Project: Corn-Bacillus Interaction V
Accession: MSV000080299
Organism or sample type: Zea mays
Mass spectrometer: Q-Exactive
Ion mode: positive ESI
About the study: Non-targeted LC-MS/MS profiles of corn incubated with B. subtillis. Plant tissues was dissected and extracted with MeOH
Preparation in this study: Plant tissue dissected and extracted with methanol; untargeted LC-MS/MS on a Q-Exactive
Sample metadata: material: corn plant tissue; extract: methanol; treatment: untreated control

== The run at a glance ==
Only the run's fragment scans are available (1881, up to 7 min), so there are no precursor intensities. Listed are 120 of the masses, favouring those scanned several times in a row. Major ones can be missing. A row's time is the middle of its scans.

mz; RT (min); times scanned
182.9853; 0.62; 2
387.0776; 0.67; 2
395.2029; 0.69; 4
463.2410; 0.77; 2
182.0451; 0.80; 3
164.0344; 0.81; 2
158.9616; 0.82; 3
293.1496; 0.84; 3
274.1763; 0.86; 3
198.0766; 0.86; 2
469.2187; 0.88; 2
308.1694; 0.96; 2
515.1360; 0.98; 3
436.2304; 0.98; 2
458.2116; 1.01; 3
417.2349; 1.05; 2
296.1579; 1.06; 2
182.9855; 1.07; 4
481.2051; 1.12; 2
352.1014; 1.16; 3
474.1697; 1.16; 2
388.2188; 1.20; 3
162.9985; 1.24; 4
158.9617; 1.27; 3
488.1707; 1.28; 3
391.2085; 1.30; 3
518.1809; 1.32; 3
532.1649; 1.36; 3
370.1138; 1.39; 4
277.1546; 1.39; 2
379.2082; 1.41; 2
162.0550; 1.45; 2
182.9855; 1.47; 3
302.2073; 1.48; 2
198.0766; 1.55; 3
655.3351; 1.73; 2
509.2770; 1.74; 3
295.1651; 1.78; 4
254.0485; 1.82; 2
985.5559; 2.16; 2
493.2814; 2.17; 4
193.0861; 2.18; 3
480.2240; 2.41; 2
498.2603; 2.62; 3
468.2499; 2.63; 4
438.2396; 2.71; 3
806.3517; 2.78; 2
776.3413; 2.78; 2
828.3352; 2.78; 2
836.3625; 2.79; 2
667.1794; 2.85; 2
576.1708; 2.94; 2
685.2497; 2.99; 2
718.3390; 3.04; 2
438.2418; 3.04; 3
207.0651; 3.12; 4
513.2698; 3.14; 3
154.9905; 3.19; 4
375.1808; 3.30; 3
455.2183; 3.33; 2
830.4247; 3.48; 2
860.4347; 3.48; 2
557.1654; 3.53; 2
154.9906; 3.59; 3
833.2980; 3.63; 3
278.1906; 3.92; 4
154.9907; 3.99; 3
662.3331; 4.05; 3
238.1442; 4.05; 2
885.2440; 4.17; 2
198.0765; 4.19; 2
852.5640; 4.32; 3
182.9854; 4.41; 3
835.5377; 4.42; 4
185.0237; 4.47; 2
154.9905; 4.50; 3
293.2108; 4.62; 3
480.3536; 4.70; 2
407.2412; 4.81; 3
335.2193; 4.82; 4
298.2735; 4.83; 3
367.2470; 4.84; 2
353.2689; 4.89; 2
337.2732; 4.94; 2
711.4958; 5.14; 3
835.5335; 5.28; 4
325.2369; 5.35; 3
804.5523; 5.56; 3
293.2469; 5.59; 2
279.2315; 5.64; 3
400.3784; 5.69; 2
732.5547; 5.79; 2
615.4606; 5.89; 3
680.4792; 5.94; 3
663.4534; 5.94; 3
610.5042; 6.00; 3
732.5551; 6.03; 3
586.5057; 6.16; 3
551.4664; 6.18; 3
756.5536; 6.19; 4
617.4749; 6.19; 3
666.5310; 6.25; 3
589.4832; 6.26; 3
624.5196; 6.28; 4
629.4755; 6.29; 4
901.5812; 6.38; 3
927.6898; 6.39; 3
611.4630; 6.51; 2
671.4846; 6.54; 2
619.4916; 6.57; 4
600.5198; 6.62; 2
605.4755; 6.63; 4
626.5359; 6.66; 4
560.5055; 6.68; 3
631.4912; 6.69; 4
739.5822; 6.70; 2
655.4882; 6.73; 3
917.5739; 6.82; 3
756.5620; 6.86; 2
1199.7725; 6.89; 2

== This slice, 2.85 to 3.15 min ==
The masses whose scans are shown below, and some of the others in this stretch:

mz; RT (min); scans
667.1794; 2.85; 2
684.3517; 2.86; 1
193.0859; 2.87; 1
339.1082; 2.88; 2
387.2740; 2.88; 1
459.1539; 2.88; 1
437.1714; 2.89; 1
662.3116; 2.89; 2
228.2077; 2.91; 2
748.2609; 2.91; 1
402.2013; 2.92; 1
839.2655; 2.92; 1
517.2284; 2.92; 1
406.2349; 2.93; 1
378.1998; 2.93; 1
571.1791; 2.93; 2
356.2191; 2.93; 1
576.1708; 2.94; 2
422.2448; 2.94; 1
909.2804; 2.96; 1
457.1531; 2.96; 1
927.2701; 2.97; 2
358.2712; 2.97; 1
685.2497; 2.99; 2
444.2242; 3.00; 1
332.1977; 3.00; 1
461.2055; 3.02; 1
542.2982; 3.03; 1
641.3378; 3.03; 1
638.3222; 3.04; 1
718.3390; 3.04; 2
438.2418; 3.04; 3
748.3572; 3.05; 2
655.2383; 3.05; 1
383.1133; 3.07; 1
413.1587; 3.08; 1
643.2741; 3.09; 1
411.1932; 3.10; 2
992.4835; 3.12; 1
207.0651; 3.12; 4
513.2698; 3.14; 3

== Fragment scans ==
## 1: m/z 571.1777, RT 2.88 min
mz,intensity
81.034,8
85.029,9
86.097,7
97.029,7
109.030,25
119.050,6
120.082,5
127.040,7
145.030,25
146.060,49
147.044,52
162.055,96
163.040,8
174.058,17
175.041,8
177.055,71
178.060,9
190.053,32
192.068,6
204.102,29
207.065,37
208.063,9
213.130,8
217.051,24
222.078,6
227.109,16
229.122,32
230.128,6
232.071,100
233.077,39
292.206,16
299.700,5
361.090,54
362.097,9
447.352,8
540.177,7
C27H32NaO12+; most likely C27H32O12 as [M+Na]+. No structure assigned. Estimated probability 0.92.
Possible structures for C27H32O12 [M+Na]+ (probability):
COc1cc(C=CC(=O)OCC2OC(Oc3c(OC)cc(C=CCO)cc3OC)C(O)C(O)C2O)ccc1O (in silico): 18%
other: 82%

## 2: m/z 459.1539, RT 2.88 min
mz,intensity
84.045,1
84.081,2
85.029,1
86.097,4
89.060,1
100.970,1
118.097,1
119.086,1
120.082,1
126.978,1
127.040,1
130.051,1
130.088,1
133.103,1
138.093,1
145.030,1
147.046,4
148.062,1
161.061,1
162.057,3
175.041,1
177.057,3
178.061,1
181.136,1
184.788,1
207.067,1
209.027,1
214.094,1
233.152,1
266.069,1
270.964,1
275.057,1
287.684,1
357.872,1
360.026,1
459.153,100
Fragments with one fitting formula: 119.086 C9H11+, 86.097 C5H12N+, 85.029 C4H5O2+, 84.081 C5H10N+, 84.045 C4H6NO+. Often a marker: 86.097 (leucine or isoleucine immonium), 84.081 (lysine or pipecolate immonium), 84.045 (glutamate or glutamine fragment); isomers are possible.

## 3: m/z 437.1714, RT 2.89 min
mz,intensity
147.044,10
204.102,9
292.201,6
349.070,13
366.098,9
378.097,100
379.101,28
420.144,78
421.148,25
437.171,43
Mass differences fit NH3 to 420.144, C3H9N to 378.097.

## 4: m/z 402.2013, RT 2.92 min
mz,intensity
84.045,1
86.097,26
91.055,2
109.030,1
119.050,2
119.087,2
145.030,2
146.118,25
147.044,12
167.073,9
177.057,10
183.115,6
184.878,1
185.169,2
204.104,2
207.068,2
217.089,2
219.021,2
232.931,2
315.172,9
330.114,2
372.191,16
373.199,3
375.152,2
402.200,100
C19H29N3NaO5+; most likely C19H29N3O5 as [M+Na]+. No structure assigned. This ion alone may not settle the call. Estimated probability 0.79.

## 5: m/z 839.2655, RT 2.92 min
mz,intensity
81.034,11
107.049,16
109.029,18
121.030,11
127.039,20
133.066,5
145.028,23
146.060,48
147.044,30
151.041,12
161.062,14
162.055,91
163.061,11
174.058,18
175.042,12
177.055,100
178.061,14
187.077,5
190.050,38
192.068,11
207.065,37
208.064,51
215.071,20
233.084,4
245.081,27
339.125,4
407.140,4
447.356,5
Fragments with one fitting formula: 109.029 C6H5O2+, 81.034 C5H5O+.

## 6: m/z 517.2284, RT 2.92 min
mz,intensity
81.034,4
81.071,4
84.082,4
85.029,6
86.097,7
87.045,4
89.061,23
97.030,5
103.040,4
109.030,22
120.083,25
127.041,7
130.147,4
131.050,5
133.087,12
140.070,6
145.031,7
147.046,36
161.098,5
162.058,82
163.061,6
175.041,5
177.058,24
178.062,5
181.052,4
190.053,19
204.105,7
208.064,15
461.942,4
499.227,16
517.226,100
Fragments with one fitting formula: 86.097 C5H12N+, 85.029 C4H5O2+.

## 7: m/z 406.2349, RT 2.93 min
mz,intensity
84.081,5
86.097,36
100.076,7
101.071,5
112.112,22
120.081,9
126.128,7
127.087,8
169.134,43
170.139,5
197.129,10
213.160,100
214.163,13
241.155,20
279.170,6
Assigned product ions: 213.160 C11H21N2O2+, 169.134 C9H17N2O+, 86.097 C5H12N+. C21H32N3O5+; most likely C21H31N3O5 as [M+H]+. No structure assigned. Estimated probability 0.94.

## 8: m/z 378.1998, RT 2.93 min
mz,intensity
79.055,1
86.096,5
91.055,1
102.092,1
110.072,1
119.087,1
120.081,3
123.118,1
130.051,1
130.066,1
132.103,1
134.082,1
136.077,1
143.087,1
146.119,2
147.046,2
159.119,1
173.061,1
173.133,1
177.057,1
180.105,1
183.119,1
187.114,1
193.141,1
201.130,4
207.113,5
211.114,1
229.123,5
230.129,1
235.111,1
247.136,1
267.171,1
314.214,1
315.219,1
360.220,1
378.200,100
Fragments with one fitting formula: 173.133 C13H17+, 120.081 C8H10N+, 102.092 C5H12NO+, 91.055 C7H7+, 86.096 C5H12N+. Often a marker: 120.081 (phenylalanine immonium), 86.096 (leucine or isoleucine immonium); isomers are possible.

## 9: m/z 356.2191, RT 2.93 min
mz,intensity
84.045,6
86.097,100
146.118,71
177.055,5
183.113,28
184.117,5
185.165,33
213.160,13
Tentative composition C17H30N3O5+. Estimated probability 0.61.
Possible structures for C17H29N3O5 [M+H]+ (probability):
CCC(C)C(NC(=O)C(NC(=O)C1CCC(=O)N1)C(C)C)C(=O)OC (in silico): 6%
COC(=O)C(CC(C)C)NC(=O)C(NC(=O)C1CCC(=O)N1)C(C)C (in silico): 4%
other: 90%

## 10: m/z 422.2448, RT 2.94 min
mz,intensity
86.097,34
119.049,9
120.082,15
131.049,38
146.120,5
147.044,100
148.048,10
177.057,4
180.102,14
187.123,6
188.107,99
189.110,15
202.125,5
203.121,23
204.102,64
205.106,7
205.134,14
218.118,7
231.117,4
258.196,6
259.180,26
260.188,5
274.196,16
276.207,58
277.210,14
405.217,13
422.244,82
Ion formula C25H32N3O3+; adduct and structure open. Estimated probability 0.99.

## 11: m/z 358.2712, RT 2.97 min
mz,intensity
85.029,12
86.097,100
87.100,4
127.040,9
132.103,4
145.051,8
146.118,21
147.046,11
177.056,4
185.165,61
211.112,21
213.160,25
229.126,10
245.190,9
Assigned ions: 185.165 C10H21N2O+, 86.097 C5H12N+. C18H36N3O4+; most likely C18H35N3O4 as [M+H]+. No structure assigned. Estimated probability 0.78. Likely class: Polypeptides.

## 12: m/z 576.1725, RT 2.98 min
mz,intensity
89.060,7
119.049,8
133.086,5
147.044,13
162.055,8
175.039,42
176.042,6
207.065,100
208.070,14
Ion formula C27H30NO13+; adduct and structure open. Estimated probability 0.97.

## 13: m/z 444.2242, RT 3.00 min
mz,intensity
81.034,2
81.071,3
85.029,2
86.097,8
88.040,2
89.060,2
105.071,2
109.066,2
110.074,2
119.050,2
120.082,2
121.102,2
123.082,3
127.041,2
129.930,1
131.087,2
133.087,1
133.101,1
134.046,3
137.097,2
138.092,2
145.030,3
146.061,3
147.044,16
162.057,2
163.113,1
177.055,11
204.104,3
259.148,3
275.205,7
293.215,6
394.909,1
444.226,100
C25H31N3NaO3+; most likely C25H31N3O3 as [M+Na]+. No structure assigned. This ion alone may not settle the call. Estimated probability 0.77.

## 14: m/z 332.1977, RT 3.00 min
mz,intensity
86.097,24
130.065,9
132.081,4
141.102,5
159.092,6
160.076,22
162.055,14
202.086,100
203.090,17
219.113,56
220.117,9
Tentatively COC(=O)C(Cc1c[nH]c2ccccc12)NC(=O)C(N)CC(C)C or a related isomer (C18H25N3O3, [M+H]+). Estimated probability 0.59. Likely class: Carboxylic acids and derivatives.

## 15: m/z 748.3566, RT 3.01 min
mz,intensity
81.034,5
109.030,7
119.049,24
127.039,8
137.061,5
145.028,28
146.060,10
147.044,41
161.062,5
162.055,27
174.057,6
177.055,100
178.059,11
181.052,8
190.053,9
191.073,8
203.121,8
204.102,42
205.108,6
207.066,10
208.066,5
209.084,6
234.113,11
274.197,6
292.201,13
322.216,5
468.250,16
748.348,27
Fragments with one fitting formula: 81.034 C5H5O+.

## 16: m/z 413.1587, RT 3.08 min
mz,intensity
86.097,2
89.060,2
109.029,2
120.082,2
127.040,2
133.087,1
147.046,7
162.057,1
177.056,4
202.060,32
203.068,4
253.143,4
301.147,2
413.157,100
Fragments: 253.143 C14H21O4+, 203.068 C10H12NaO3+, 133.087 C6H13O3+, 127.040 C6H7O3+, 109.029 C6H5O2+, 89.060 C4H9O2+. C21H26NaO7+; most likely C21H26O7 as [M+Na]+. No structure assigned. Estimated probability 0.96.

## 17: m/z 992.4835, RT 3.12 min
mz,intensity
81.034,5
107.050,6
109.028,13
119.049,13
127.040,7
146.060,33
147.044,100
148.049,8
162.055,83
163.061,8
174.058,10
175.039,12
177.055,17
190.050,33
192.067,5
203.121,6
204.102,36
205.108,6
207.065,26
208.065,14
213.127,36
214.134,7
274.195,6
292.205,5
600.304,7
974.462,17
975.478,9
Fragments with one fitting formula: 107.050 C7H7O+, 81.034 C5H5O+.

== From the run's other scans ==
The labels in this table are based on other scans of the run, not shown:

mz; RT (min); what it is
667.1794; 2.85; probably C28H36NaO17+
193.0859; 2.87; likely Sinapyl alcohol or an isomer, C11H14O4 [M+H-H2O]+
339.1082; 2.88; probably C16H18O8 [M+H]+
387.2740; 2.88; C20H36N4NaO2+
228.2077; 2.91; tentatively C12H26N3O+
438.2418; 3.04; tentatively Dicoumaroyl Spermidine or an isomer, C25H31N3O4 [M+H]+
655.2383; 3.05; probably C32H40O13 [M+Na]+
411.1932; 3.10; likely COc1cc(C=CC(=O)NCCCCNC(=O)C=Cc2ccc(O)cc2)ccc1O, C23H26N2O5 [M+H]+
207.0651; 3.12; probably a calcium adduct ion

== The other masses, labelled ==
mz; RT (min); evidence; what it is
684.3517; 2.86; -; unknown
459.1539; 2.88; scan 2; unknown
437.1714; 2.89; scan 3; unknown
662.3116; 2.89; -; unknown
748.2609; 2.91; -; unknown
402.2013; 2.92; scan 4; probably C19H29N3O5 [M+Na]+
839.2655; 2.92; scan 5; unknown
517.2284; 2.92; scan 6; unknown
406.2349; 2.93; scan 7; probably C21H31N3O5 [M+H]+
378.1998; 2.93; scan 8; unknown
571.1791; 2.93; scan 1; probably C27H32O12 [M+Na]+
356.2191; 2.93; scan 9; tentatively C17H30N3O5+
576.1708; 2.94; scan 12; C27H30NO13+
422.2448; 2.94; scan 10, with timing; probably [M+H]+ of the molecule that gives 444.2242 (C25H31N3O3)
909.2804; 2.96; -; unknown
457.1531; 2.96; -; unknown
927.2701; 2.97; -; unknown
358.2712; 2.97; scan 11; probably C18H35N3O4 [M+H]+
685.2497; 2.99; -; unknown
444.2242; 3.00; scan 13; probably C25H31N3O3 [M+Na]+
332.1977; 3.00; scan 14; tentatively COC(=O)C(Cc1c[nH]c2ccccc12)NC(=O)C(N)CC(C)C or an isomer, C18H25N3O3 [M+H]+
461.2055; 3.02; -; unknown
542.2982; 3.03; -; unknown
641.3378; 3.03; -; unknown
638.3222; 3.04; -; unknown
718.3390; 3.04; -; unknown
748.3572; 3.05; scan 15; unknown
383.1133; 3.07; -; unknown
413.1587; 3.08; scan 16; probably C21H26O7 [M+Na]+
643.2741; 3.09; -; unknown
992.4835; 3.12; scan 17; unknown
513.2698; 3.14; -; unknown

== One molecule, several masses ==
- At 3.00 min, 2 masses probably come from one molecule, C25H31N3O3: 444.2242 [M+Na]+ and 422.2448 [M+H]+.